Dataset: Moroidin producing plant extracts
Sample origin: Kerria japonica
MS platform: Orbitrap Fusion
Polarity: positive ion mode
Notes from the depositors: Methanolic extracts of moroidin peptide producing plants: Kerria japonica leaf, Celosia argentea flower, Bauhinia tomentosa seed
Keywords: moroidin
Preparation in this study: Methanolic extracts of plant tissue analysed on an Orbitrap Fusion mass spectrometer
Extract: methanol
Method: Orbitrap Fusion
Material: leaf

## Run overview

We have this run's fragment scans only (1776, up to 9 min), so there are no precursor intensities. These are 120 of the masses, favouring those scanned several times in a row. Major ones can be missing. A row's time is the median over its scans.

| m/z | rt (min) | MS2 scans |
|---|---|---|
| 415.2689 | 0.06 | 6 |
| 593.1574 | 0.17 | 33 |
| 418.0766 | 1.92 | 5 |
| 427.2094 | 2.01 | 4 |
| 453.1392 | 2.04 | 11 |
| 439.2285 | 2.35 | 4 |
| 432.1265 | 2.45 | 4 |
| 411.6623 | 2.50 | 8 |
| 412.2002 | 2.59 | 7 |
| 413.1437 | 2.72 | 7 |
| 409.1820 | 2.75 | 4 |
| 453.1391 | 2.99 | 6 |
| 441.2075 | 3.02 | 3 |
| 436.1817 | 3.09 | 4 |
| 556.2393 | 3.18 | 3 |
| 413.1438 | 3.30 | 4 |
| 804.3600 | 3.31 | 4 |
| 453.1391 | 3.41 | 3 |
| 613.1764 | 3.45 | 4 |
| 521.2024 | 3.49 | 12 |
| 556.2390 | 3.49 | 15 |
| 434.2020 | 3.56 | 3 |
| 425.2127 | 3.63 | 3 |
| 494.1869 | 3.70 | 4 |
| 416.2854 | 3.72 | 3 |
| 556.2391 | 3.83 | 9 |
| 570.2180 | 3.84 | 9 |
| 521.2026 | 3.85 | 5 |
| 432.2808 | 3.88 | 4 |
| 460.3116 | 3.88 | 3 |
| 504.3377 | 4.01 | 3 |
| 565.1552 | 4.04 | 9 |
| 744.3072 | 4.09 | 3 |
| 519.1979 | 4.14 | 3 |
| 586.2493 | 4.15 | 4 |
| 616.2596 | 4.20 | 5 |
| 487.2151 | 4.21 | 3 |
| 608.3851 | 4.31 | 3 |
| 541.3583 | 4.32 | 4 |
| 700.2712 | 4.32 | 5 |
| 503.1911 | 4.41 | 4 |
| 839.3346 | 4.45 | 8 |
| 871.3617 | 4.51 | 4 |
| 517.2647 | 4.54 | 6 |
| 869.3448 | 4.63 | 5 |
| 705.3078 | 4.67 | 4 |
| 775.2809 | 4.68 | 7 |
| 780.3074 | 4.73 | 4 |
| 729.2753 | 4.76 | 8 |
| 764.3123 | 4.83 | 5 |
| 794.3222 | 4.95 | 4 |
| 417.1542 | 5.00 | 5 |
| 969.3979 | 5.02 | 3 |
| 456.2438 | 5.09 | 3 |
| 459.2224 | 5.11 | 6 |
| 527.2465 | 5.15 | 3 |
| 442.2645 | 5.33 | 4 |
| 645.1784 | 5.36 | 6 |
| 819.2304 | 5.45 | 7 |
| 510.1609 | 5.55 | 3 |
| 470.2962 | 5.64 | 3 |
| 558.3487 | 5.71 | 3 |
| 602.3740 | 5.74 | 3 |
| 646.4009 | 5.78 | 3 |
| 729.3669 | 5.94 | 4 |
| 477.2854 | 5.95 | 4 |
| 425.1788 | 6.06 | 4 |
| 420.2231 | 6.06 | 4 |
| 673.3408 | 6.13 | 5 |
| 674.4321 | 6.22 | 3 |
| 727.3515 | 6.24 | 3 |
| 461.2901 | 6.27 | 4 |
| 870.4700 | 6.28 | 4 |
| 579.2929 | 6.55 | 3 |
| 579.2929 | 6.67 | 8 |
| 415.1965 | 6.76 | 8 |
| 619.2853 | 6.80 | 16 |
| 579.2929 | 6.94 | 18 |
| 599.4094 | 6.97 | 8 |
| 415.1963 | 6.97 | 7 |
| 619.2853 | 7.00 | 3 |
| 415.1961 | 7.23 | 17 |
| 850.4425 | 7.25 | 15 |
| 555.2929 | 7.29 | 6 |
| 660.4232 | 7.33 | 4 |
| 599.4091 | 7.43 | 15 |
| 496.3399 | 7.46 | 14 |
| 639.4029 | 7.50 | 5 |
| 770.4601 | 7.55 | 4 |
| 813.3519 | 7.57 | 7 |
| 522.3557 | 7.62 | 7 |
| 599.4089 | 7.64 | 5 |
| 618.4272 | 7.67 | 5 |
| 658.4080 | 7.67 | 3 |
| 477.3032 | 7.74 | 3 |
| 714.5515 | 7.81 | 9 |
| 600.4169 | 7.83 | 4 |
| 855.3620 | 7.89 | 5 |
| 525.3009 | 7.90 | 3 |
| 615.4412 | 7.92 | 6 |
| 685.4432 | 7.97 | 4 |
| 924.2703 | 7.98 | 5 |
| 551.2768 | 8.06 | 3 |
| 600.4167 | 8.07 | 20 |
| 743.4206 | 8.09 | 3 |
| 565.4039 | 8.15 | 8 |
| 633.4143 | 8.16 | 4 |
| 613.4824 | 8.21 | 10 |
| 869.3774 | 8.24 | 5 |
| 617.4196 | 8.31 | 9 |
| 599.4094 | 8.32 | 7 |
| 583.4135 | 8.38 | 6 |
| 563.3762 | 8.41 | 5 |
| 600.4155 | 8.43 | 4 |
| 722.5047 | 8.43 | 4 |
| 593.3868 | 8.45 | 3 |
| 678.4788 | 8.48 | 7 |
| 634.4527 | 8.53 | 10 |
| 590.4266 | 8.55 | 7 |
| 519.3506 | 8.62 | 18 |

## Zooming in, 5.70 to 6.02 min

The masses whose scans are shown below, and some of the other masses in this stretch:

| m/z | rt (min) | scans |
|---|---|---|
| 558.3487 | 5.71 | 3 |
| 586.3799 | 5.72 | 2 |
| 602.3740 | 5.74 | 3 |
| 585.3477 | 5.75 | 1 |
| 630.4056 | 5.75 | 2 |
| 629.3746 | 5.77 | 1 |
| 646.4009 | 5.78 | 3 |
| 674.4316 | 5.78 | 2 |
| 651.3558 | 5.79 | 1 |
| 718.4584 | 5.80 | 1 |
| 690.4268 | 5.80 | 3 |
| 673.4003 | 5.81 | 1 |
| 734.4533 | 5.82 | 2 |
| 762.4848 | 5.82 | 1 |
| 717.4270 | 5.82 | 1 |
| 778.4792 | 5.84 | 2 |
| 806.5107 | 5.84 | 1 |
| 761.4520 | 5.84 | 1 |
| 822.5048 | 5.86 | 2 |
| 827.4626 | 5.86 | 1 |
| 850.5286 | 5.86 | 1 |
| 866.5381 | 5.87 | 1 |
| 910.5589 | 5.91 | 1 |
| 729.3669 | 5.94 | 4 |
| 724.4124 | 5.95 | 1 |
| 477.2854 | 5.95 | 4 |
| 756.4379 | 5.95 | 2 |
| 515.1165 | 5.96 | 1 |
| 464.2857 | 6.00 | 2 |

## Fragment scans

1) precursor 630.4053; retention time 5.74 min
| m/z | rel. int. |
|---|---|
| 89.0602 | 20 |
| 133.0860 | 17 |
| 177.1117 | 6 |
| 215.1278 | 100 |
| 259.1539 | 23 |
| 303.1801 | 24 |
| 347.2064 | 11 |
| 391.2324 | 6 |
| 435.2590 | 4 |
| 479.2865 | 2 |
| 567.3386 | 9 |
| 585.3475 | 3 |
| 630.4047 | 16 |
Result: Ion C29H60NO13+, likely [M+NH4]+ of C29H56O13; structure open. Confidence 0.95.
Assigned peaks: 630.4047 precursor; 567.3386 C27H51O12+; 303.1801 C15H27O6+; 259.1539 C13H23O5+; 215.1278 C11H19O4+; 177.1117 C8H17O4+; 133.0860 C6H13O3+; 89.0602 C4H9O2+

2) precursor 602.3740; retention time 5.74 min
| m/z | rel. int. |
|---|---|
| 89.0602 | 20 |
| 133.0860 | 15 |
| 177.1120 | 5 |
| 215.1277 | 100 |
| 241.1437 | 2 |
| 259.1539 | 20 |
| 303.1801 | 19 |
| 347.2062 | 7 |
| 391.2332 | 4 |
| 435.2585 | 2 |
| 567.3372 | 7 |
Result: Ion C27H56NO13+, likely [M+NH4]+ of C27H52O13; structure open. Confidence 0.98.
Assigned peaks: 567.3372 C27H51O12+ (loss of H2O + NH3); 303.1801 C15H27O6+; 259.1539 C13H23O5+; 215.1277 C11H19O4+; 177.1120 C8H17O4+; 133.0860 C6H13O3+; 89.0602 C4H9O2+
Ranked candidates for C27H52O13 [M+NH4]+: O=C(O)CCCCCCCC(=O)OCCOCCOCCOCCOCCOCCOCCOCCOCCO (in silico) 0.15; O=C(CCCCCCCC(=O)OCCOCCOCCOCCOCCO)OCCOCCOCCOCCO (in silico) 0.07; none of these 0.78

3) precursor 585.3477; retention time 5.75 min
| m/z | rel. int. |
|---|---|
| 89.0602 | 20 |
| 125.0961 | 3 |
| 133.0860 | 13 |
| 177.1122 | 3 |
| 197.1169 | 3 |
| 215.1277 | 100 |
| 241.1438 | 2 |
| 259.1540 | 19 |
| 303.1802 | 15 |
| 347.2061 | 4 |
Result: Comes out with scan 2, and the two masses fit one molecule, C27H52O13, as [M+NH4]+ there and [M+H]+ here. The ion is then C27H53O13+.
Assigned peaks: 347.2061 C17H31O7+; 303.1802 C15H27O6+; 259.1540 C13H23O5+; 215.1277 C11H19O4+; 133.0860 C6H13O3+; 89.0602 C4H9O2+
Ranked candidates for C27H52O13 [M+H]+: O=C(O)CCCCCCCC(=O)OCCOCCOCCOCCOCCOCCOCCOCCOCCO (in silico) 0.09; O=C(CCCCCCCC(=O)OCCOCCOCCOCCOCCO)OCCOCCOCCOCCO (in silico) 0.08; none of these 0.83

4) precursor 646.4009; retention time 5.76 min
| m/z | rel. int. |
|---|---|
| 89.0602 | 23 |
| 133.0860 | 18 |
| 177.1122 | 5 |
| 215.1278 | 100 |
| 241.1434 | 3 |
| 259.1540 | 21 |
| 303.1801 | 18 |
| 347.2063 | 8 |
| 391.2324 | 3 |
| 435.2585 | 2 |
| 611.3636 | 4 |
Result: Ion C29H60NO14+, likely [M+NH4]+ of C29H56O14; structure open. Confidence 0.99.
Assigned peaks: 347.2063 C17H31O7+; 303.1801 C15H27O6+; 259.1540 C13H23O5+; 215.1278 C11H19O4+; 177.1122 C8H17O4+; 133.0860 C6H13O3+; 89.0602 C4H9O2+
Ranked candidates for C29H56O14 [M+NH4]+: O=C(O)CCCCCCCC(=O)OCCOCCOCCOCCOCCOCCOCCOCCOCCOCCO (in silico) 0.16; none of these 0.84

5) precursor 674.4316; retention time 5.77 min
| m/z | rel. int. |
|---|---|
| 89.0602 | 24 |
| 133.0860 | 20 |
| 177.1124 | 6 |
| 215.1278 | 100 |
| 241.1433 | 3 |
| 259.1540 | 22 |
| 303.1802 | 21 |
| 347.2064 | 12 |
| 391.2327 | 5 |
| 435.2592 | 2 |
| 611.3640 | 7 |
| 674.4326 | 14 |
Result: Ion C31H64NO14+, likely [M+NH4]+ of C31H60O14; structure open. Confidence 0.95.
Assigned peaks: 674.4326 precursor; 611.3640 C29H55O13+; 347.2064 C17H31O7+; 303.1802 C15H27O6+; 259.1540 C13H23O5+; 215.1278 C11H19O4+; 177.1124 C8H17O4+; 133.0860 C6H13O3+; 89.0602 C4H9O2+

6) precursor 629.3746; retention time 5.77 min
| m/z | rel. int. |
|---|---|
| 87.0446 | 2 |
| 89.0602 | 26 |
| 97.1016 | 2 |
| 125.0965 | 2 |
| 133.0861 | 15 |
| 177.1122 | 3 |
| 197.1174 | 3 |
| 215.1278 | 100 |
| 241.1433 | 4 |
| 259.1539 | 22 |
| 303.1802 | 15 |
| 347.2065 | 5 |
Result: Elutes with scan 4, and the two masses fit one molecule, C29H56O14, as [M+NH4]+ there and [M+H]+ here. That would make the ion C29H57O14+.
Assigned peaks: 347.2065 C17H31O7+; 303.1802 C15H27O6+; 259.1539 C13H23O5+; 215.1278 C11H19O4+; 133.0861 C6H13O3+; 89.0602 C4H9O2+
Ranked candidates for C29H56O14 [M+H]+: O=C(O)CCCCCCCC(=O)OCCOCCOCCOCCOCCOCCOCCOCCOCCOCCO (in silico) 0.14; O=C(CCCCCCCC(=O)OCCOCCOCCOCCOCCO)OCCOCCOCCOCCOCCO (in silico) 0.03; O=C(CCCCCCCC(=O)OCCOCCOCCOCCOCCOCCO)OCCOCCOCCOCCO (in silico) 0.03; none of these 0.80

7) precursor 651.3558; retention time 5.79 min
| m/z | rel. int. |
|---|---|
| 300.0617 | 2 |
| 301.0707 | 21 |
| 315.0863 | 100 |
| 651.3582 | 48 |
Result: Elutes with scan 4, and the two masses fit one molecule, C29H56O14, as [M+NH4]+ there and [M+Na]+ here. That would make the ion C29H56NaO14+.
Assigned peaks: 651.3582 precursor; 315.0863 C17H15O6+; 301.0707 C16H13O6+

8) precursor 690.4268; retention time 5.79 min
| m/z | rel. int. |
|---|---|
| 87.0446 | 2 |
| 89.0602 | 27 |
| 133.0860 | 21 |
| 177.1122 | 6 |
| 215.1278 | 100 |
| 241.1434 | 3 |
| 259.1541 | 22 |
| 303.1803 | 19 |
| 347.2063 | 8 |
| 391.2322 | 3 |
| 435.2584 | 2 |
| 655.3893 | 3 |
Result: Ion C31H64NO15+, likely [M+NH4]+ of C31H60O15; structure open. Confidence 0.99.
Assigned peaks: 347.2063 C17H31O7+; 303.1803 C15H27O6+; 259.1541 C13H23O5+; 215.1278 C11H19O4+; 177.1122 C8H17O4+; 133.0860 C6H13O3+; 89.0602 C4H9O2+
Ranked candidates for C31H60O15 [M+NH4]+: O=C(O)CCCCCCCC(=O)OCCOCCOCCOCCOCCOCCOCCOCCOCCOCCOCCO (in silico) 0.20; none of these 0.80

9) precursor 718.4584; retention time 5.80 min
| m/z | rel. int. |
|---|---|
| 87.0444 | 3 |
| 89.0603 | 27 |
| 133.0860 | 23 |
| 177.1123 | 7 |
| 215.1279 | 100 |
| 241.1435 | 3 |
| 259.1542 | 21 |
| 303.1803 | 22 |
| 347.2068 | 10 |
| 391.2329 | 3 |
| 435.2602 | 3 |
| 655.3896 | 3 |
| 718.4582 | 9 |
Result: Ion C33H68NO15+, likely [M+NH4]+ of C33H64O15; structure open. Confidence 0.93.
Assigned peaks: 718.4582 precursor; 347.2068 C17H31O7+; 303.1803 C15H27O6+; 259.1542 C13H23O5+; 215.1279 C11H19O4+; 177.1123 C8H17O4+; 133.0860 C6H13O3+; 89.0603 C4H9O2+

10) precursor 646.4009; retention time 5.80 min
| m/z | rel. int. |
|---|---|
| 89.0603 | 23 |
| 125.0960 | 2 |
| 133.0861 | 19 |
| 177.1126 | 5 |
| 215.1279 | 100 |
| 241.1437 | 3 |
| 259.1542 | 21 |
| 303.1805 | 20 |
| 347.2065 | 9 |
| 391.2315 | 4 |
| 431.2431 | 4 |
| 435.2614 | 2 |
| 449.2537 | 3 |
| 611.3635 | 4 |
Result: Ion C29H60NO14+, likely [M+NH4]+ of C29H56O14; structure open. Confidence 0.98.
Assigned peaks: 611.3635 C29H55O13+ (loss of H2O + NH3); 347.2065 C17H31O7+; 303.1805 C15H27O6+; 259.1542 C13H23O5+; 215.1279 C11H19O4+; 177.1126 C8H17O4+; 133.0861 C6H13O3+; 89.0603 C4H9O2+
Ranked candidates for C29H56O14 [M+NH4]+: O=C(O)CCCCCCCC(=O)OCCOCCOCCOCCOCCOCCOCCOCCOCCOCCO (in silico) 0.16; none of these 0.84

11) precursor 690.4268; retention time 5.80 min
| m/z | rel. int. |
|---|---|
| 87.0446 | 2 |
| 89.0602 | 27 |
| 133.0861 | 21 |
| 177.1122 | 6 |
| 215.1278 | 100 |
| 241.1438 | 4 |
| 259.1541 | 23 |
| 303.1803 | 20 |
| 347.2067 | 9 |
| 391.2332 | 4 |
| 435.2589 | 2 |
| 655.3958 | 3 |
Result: Ion C31H64NO15+, likely [M+NH4]+ of C31H60O15; structure open. Confidence 0.99.
Assigned peaks: 347.2067 C17H31O7+; 303.1803 C15H27O6+; 259.1541 C13H23O5+; 215.1278 C11H19O4+; 177.1122 C8H17O4+; 133.0861 C6H13O3+; 89.0602 C4H9O2+
Ranked candidates for C31H60O15 [M+NH4]+: O=C(O)CCCCCCCC(=O)OCCOCCOCCOCCOCCOCCOCCOCCOCCOCCOCCO (in silico) 0.20; none of these 0.80

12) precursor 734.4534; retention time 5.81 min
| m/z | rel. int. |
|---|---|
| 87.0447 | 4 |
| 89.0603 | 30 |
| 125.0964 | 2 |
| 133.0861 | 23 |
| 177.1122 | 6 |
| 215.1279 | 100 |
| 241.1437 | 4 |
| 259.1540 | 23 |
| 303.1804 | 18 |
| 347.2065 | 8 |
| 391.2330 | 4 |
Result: Ion C33H68NO16+, likely [M+NH4]+ of C33H64O16; structure open. Confidence 0.87.
Assigned peaks: 347.2065 C17H31O7+; 303.1804 C15H27O6+; 259.1540 C13H23O5+; 215.1279 C11H19O4+; 177.1122 C8H17O4+; 133.0861 C6H13O3+; 89.0603 C4H9O2+

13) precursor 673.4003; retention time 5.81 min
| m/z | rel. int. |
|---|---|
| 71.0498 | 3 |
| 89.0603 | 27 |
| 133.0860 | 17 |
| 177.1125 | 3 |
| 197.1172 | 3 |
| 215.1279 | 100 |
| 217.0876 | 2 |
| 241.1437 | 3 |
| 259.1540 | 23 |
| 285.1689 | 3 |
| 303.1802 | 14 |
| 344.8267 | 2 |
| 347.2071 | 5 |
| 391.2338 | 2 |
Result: Appears at about the same time as scan 8, and together they fit one molecule, C31H60O15, as [M+NH4]+ there and [M+H]+ here. That would make the ion C31H61O15+.
Assigned peaks: 347.2071 C17H31O7+; 303.1802 C15H27O6+; 259.1540 C13H23O5+; 215.1279 C11H19O4+; 133.0860 C6H13O3+; 89.0603 C4H9O2+

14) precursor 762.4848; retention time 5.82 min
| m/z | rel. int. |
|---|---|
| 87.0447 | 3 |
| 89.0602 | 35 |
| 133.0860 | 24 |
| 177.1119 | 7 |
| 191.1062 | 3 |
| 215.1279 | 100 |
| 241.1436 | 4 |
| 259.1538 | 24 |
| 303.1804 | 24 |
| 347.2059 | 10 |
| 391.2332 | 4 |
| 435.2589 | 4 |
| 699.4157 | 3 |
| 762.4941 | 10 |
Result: Ion C35H72NO16+, likely [M+NH4]+ of C35H68O16; structure open. Confidence 0.76.
Assigned peaks: 762.4941 precursor; 347.2059 C17H31O7+; 303.1804 C15H27O6+; 259.1538 C13H23O5+; 241.1436 C13H21O4+; 215.1279 C11H19O4+; 177.1119 C8H17O4+; 133.0860 C6H13O3+; 89.0602 C4H9O2+

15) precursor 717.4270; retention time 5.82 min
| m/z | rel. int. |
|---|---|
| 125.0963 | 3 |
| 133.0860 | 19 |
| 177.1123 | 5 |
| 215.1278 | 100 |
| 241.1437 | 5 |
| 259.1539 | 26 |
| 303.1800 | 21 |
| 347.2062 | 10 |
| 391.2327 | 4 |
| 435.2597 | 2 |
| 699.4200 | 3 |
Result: Appears at about the same time as scan 12, and the two masses fit one molecule, C33H64O16, as [M+NH4]+ there and [M+H]+ here. So this ion is probably C33H65O16+.
Assigned peaks: 347.2062 C17H31O7+; 303.1800 C15H27O6+; 259.1539 C13H23O5+; 241.1437 C13H21O4+; 215.1278 C11H19O4+; 177.1123 C8H17O4+; 133.0860 C6H13O3+
Ranked candidates for C33H64O16 [M+H]+: O=C(O)CCCCCCCC(=O)OCCOCCOCCOCCOCCOCCOCCOCCOCCOCCOCCOCCO (in silico) 0.21; none of these 0.79

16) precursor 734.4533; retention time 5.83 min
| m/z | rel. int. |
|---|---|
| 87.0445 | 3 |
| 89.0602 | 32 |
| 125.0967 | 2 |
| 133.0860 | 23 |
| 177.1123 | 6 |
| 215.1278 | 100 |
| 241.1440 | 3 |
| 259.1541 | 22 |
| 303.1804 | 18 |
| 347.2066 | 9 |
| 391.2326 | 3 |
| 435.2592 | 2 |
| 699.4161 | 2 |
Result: Ion C33H68NO16+, likely [M+NH4]+ of C33H64O16; structure open. Confidence 0.87.
Assigned peaks: 347.2066 C17H31O7+; 303.1804 C15H27O6+; 259.1541 C13H23O5+; 215.1278 C11H19O4+; 177.1123 C8H17O4+; 133.0860 C6H13O3+; 89.0602 C4H9O2+

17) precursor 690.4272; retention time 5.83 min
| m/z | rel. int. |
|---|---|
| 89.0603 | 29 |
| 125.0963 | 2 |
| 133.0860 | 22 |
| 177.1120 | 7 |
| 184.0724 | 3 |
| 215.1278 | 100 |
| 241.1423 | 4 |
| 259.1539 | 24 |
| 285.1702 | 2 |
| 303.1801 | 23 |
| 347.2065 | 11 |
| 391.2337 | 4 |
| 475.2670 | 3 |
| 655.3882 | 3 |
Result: Ion C31H64NO15+, likely [M+NH4]+ of C31H60O15; structure open. Confidence 0.98.
Assigned peaks: 347.2065 C17H31O7+; 303.1801 C15H27O6+; 259.1539 C13H23O5+; 215.1278 C11H19O4+; 177.1120 C8H17O4+; 133.0860 C6H13O3+; 89.0603 C4H9O2+
Ranked candidates for C31H60O15 [M+NH4]+: O=C(O)CCCCCCCC(=O)OCCOCCOCCOCCOCCOCCOCCOCCOCCOCCOCCO (in silico) 0.20; none of these 0.80

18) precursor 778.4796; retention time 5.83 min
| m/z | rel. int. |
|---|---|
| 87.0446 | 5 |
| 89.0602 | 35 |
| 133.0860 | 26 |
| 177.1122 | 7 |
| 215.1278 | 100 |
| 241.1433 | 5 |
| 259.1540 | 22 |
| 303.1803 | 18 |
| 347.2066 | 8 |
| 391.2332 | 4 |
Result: Ion C35H72NO17+, likely [M+NH4]+ of C35H68O17; structure open. Confidence 0.99.
Assigned peaks: 347.2066 C17H31O7+; 303.1803 C15H27O6+; 259.1540 C13H23O5+; 241.1433 C13H21O4+; 215.1278 C11H19O4+; 177.1122 C8H17O4+; 133.0860 C6H13O3+; 89.0602 C4H9O2+; 87.0446 C4H7O2+
Ranked candidates for C35H68O17 [M+NH4]+: O=C(O)CCCCCCCC(=O)OCCOCCOCCOCCOCCOCCOCCOCCOCCOCCOCCOCCOCCO (in silico) 0.22; none of these 0.78

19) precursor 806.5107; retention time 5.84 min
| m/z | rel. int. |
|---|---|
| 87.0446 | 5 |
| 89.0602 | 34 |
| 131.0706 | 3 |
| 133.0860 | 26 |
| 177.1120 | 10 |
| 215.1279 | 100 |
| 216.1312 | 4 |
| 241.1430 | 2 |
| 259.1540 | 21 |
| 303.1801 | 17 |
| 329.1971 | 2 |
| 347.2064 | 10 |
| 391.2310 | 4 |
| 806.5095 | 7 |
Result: Ion formula probably C37H76NO17+. Confidence 0.68.
Assigned peaks: 806.5095 precursor; 347.2064 C17H31O7+; 303.1801 C15H27O6+; 259.1540 C13H23O5+; 215.1279 C11H19O4+; 177.1120 C8H17O4+; 133.0860 C6H13O3+; 89.0602 C4H9O2+; 87.0446 C4H7O2+

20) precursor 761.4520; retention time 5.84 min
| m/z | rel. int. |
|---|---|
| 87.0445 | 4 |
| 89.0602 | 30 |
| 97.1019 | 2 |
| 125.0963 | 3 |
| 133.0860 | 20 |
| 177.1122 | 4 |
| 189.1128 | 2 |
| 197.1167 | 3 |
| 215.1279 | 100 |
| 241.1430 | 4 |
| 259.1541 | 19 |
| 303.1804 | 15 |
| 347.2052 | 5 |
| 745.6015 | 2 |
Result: Elutes with scan 18, and the two masses fit one molecule, C35H68O17, as [M+NH4]+ there and [M+H]+ here. The ion is then C35H69O17+.
Assigned peaks: 303.1804 C15H27O6+; 259.1541 C13H23O5+; 241.1430 C13H21O4+; 215.1279 C11H19O4+; 177.1122 C8H17O4+; 133.0860 C6H13O3+; 89.0602 C4H9O2+; 87.0445 C4H7O2+

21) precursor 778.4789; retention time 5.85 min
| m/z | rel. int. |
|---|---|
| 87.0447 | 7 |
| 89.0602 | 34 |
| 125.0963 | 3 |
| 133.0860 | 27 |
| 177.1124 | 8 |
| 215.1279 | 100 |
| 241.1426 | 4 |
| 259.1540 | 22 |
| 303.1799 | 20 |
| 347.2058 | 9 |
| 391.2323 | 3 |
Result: Ion C35H72NO17+, likely [M+NH4]+ of C35H68O17; structure open. Confidence 0.99.
Assigned peaks: 347.2058 C17H31O7+; 303.1799 C15H27O6+; 259.1540 C13H23O5+; 215.1279 C11H19O4+; 177.1124 C8H17O4+; 133.0860 C6H13O3+; 89.0602 C4H9O2+; 87.0447 C4H7O2+
Ranked candidates for C35H68O17 [M+NH4]+: O=C(O)CCCCCCCC(=O)OCCOCCOCCOCCOCCOCCOCCOCCOCCOCCOCCOCCOCCO (in silico) 0.22; none of these 0.78

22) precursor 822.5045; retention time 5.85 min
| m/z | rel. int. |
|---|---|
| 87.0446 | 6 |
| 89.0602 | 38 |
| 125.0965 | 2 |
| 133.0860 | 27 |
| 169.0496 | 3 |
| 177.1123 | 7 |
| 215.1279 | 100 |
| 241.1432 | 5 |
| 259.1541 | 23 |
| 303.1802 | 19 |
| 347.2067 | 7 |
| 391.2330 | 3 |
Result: Ion C37H76NO18+, likely [M+NH4]+ of C37H72O18; structure open. Confidence 0.95.
Assigned peaks: 347.2067 C17H31O7+; 303.1802 C15H27O6+; 259.1541 C13H23O5+; 241.1432 C13H21O4+; 215.1279 C11H19O4+; 177.1123 C8H17O4+; 133.0860 C6H13O3+; 89.0602 C4H9O2+; 87.0446 C4H7O2+
Ranked candidates for C37H72O18 [M+NH4]+: O=C(O)CCCCCCCC(=O)OCCOCCOCCOCCOCCOCCOCCOCCOCCOCCOCCOCCOCCOCCO (in silico) 0.17; none of these 0.83

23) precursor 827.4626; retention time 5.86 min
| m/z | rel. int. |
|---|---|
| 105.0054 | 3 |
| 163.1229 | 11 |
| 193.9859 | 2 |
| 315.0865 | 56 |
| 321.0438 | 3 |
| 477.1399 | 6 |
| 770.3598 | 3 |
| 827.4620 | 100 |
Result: Comes out with scan 22, and together they fit one molecule, C37H72O18, as [M+NH4]+ there and [M+Na]+ here. The ion is then C37H72NaO18+.
Assigned peaks: 827.4620 precursor; 321.0438 C9H14NaO11+; 315.0865 C17H15O6+

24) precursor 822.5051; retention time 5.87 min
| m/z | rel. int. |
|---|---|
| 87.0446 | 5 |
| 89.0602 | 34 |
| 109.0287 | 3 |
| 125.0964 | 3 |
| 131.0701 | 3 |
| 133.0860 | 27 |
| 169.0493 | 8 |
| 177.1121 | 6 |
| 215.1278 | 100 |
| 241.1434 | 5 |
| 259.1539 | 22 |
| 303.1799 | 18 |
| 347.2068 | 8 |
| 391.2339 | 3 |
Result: Ion C37H76NO18+, likely [M+NH4]+ of C37H72O18; structure open. Confidence 0.94.
Assigned peaks: 347.2068 C17H31O7+; 303.1799 C15H27O6+; 259.1539 C13H23O5+; 241.1434 C13H21O4+; 215.1278 C11H19O4+; 177.1121 C8H17O4+; 169.0493 C8H9O4+; 133.0860 C6H13O3+; 89.0602 C4H9O2+; 87.0446 C4H7O2+
Ranked candidates for C37H72O18 [M+NH4]+: O=C(O)CCCCCCCC(=O)OCCOCCOCCOCCOCCOCCOCCOCCOCCOCCOCCOCCOCCOCCO (in silico) 0.17; none of these 0.83

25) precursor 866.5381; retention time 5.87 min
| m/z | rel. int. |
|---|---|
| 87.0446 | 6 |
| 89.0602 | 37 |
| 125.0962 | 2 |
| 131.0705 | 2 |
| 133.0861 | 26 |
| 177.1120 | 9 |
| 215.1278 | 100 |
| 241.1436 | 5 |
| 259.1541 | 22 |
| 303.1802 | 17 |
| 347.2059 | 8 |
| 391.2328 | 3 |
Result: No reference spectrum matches. No confident formula. Fragments with one fitting formula: 133.0861 C6H13O3+, 89.0602 C4H9O2+, 87.0446 C4H7O2+. Often a marker: 133.0861 (polyethylene glycol unit), 89.0602 (polyethylene glycol unit); isomers are possible.

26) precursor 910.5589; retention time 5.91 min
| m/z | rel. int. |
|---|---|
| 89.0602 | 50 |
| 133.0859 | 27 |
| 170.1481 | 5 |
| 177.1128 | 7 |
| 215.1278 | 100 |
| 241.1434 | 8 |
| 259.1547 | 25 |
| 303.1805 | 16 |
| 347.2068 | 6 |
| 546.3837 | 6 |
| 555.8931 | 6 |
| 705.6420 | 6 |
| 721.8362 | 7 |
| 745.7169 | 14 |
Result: Ion C41H84NO20+, likely [M+NH4]+ of C41H80O20; structure open. Confidence 0.92.
Assigned peaks: 347.2068 C17H31O7+; 303.1805 C15H27O6+; 259.1547 C13H23O5+; 241.1434 C13H21O4+; 215.1278 C11H19O4+; 177.1128 C8H17O4+; 133.0859 C6H13O3+; 89.0602 C4H9O2+
Ranked candidates for C41H80O20 [M+NH4]+: O=C(O)CCCCCCCC(=O)OCCOCCOCCOCCOCCOCCOCCOCCOCCOCCOCCOCCOCCOCCOCCOCCO (in silico) 0.20; none of these 0.80

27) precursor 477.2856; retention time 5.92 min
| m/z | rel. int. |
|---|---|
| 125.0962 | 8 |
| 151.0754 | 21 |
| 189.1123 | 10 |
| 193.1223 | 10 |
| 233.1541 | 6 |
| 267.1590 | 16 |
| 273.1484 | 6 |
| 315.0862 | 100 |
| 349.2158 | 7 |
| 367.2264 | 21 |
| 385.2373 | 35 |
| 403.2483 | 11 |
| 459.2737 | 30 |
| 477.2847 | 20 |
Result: Composition C27H41O7+; not identified further. A better scan would help confirm this. Confidence 0.96.
Assigned peaks: 477.2847 precursor; 459.2737 C27H39O6+ (loss of H2O); 403.2483 C24H35O5+ (loss of C3H6O2); 385.2373 C24H33O4+ (loss of C3H8O3); 367.2264 C24H31O3+; 349.2158 C24H29O2+; 273.1484 C17H21O3+; 267.1590 C15H23O4+; 233.1541 C15H21O2+; 193.1223 C12H17O2+; 189.1123 C9H17O4+; 151.0754 C9H11O2+; 125.0962 C8H13O+

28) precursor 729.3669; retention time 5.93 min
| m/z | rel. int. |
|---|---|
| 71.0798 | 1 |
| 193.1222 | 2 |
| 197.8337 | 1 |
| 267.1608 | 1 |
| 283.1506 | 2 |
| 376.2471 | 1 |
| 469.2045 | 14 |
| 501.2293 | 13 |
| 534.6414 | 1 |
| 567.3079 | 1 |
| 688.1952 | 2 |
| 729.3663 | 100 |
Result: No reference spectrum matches. No confident formula.

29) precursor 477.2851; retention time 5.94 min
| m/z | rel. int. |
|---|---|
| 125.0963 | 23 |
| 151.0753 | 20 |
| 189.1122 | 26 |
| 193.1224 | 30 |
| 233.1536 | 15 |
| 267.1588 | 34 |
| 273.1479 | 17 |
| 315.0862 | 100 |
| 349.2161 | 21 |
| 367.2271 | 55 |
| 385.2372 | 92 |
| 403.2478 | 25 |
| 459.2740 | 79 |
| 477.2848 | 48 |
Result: Composition C27H41O7+; not identified further. A better scan would help confirm this. Confidence 0.97.
Assigned peaks: 477.2848 precursor; 459.2740 C27H39O6+ (loss of H2O); 403.2478 C24H35O5+ (loss of C3H6O2); 385.2372 C24H33O4+ (loss of C3H8O3); 367.2271 C24H31O3+; 349.2161 C24H29O2+; 273.1479 C17H21O3+; 267.1588 C15H23O4+; 233.1536 C15H21O2+; 193.1224 C12H17O2+; 189.1122 C9H17O4+; 151.0753 C9H11O2+; 125.0963 C8H13O+

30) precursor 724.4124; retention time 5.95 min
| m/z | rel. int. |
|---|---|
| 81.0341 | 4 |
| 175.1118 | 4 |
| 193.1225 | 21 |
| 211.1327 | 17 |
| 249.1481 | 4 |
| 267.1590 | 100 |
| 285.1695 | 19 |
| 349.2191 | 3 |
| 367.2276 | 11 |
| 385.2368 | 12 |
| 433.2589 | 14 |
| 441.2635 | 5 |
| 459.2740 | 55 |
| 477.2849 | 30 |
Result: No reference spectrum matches. No confident formula.

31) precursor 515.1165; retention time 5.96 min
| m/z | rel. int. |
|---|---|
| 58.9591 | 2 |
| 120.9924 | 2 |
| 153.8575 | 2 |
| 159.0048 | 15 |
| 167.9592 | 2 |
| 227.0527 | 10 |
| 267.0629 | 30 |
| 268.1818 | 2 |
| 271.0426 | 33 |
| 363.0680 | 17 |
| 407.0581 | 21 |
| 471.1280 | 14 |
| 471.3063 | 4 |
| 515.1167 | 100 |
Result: Ion C23H24NaO12+, likely [M+Na]+ of C23H24O12; structure open. Confidence 0.88.
Assigned peaks: 515.1167 precursor; 471.1280 C22H24NaO10+ (loss of CO2); 407.0581 C16H16NaO11+; 363.0680 C15H16NaO9+; 271.0426 C9H12NaO8+; 267.0629 C14H12NaO4+; 227.0527 C8H12NaO6+; 159.0048 C7H4NaO3+
Ranked candidates for C23H24O12 [M+Na]+: O=C(O)CC(=O)OCC1OC(Oc2cccc(O)c2C(=O)OCc2ccccc2)C(O)C(O)C1O (in silico) 0.06; O=C(O)CC(=O)OCC1OC(Oc2ccc(C(=O)OCc3ccccc3)c(O)c2)C(O)C(O)C1O (in silico) 0.05; none of these 0.89

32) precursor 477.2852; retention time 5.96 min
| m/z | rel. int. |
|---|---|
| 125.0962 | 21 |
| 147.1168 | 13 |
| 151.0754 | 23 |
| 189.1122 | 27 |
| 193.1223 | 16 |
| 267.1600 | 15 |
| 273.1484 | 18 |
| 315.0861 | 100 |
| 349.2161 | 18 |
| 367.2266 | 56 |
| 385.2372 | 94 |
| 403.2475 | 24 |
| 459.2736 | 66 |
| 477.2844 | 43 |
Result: Composition C27H41O7+; not identified further. Confidence 0.99.
Assigned peaks: 477.2844 precursor; 459.2736 C27H39O6+ (loss of H2O); 403.2475 C24H35O5+ (loss of C3H6O2); 385.2372 C24H33O4+ (loss of C3H8O3); 367.2266 C24H31O3+; 349.2161 C24H29O2+; 273.1484 C17H21O3+; 267.1600 C15H23O4+; 193.1223 C12H17O2+; 189.1122 C9H17O4+; 151.0754 C9H11O2+; 147.1168 C11H15+; 125.0962 C8H13O+

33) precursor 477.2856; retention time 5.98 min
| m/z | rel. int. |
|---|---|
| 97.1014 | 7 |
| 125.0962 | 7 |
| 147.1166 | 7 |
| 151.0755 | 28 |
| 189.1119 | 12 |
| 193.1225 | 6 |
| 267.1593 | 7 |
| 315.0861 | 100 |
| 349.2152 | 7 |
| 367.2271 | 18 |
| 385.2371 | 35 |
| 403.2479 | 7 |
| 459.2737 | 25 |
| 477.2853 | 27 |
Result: Composition C27H41O7+; not identified further. A better scan would help confirm this. Confidence 0.96.
Assigned peaks: 477.2853 precursor; 459.2737 C27H39O6+ (loss of H2O); 403.2479 C24H35O5+ (loss of C3H6O2); 385.2371 C24H33O4+ (loss of C3H8O3); 367.2271 C24H31O3+; 267.1593 C15H23O4+; 193.1225 C12H17O2+; 189.1119 C9H17O4+; 151.0755 C9H11O2+; 147.1166 C11H15+; 125.0962 C8H13O+; 97.1014 C7H13+

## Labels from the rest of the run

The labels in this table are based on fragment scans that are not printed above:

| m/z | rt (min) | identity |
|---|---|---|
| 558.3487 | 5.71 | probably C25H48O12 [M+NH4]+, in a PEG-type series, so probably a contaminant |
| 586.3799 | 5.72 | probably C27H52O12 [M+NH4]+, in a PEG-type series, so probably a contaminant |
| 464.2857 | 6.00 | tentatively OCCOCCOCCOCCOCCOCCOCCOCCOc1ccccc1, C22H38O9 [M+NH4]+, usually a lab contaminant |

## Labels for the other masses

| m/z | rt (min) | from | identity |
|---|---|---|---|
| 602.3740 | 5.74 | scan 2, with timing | probably [M+NH4]+ of the molecule that gives 585.3477 (C27H52O13), in a PEG-type series, so probably a contaminant |
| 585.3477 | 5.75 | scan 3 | probably C27H52O13 [M+H]+, in a PEG-type series, so probably a contaminant |
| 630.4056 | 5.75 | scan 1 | probably C29H56O13 [M+NH4]+, in a PEG-type series, so probably a contaminant |
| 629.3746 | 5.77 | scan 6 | probably C29H56O14 [M+H]+, in a PEG-type series, so probably a contaminant |
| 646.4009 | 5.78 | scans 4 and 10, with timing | probably [M+NH4]+ of the molecule that gives 629.3746 (C29H56O14), in a PEG-type series, so probably a contaminant |
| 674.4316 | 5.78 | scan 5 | probably C31H60O14 [M+NH4]+, in a PEG-type series, so probably a contaminant |
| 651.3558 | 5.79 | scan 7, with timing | probably [M+Na]+ of the molecule that gives 629.3746 (C29H56O14), in a PEG-type series, so probably a contaminant |
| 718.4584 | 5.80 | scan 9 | probably C33H64O15 [M+NH4]+, in a PEG-type series, so probably a contaminant |
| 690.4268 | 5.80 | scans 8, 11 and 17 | probably C31H60O15 [M+NH4]+, in a PEG-type series, so probably a contaminant |
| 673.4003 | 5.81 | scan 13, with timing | probably [M+H]+ of the molecule that gives 690.4268 (C31H60O15), in a PEG-type series, so probably a contaminant |
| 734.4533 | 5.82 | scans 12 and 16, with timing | probably [M+NH4]+ of the molecule that gives 717.4270 (C33H64O16), in a PEG-type series, so probably a contaminant |
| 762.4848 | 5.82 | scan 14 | probably C35H68O16 [M+NH4]+, in a PEG-type series, so probably a contaminant |
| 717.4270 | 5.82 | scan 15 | probably C33H64O16 [M+H]+, in a PEG-type series, so probably a contaminant |
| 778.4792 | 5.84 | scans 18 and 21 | probably C35H68O17 [M+NH4]+, in a PEG-type series, so probably a contaminant |
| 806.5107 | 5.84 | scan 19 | tentatively C37H76NO17+, in a PEG-type series, so probably a contaminant |
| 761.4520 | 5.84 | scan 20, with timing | probably [M+H]+ of the molecule that gives 778.4792 (C35H68O17), in a PEG-type series, so probably a contaminant |
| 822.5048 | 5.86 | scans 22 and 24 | probably C37H72O18 [M+NH4]+, in a PEG-type series, so probably a contaminant |
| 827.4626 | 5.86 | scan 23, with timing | probably [M+Na]+ of the molecule that gives 822.5048 (C37H72O18), in a PEG-type series, so probably a contaminant |
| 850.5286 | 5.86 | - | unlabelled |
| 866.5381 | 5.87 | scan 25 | unlabelled |
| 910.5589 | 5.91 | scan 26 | probably C41H80O20 [M+NH4]+ |
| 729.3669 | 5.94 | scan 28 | unlabelled |
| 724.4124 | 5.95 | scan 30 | unlabelled |
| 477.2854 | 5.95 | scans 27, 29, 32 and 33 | probably C27H41O7+ |
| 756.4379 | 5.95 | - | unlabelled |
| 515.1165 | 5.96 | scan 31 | probably C23H24O12 [M+Na]+ |

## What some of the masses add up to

- At 5.75 min, 2 masses probably come from one molecule, C27H52O13, in a PEG-type series, so probably a contaminant: 585.3477 [M+H]+ and 602.3740 [M+NH4]+.
- At 5.77 min, 3 masses probably come from one molecule, C29H56O14, in a PEG-type series, so probably a contaminant: 629.3746 [M+H]+, 651.3558 [M+Na]+ and 646.4009 [M+NH4]+.
- At 5.80 min, 2 masses probably come from one molecule, C31H60O15, in a PEG-type series, so probably a contaminant: 690.4268 [M+NH4]+ and 673.4003 [M+H]+.
- At 5.82 min, 2 masses probably come from one molecule, C33H64O16, in a PEG-type series, so probably a contaminant: 717.4270 [M+H]+ and 734.4533 [M+NH4]+.
- At 5.84 min, 2 masses probably come from one molecule, C35H68O17, in a PEG-type series, so probably a contaminant: 778.4792 [M+NH4]+ and 761.4520 [M+H]+.
- At 5.86 min, 2 masses probably come from one molecule, C37H72O18, in a PEG-type series, so probably a contaminant: 822.5048 [M+NH4]+ and 827.4626 [M+Na]+.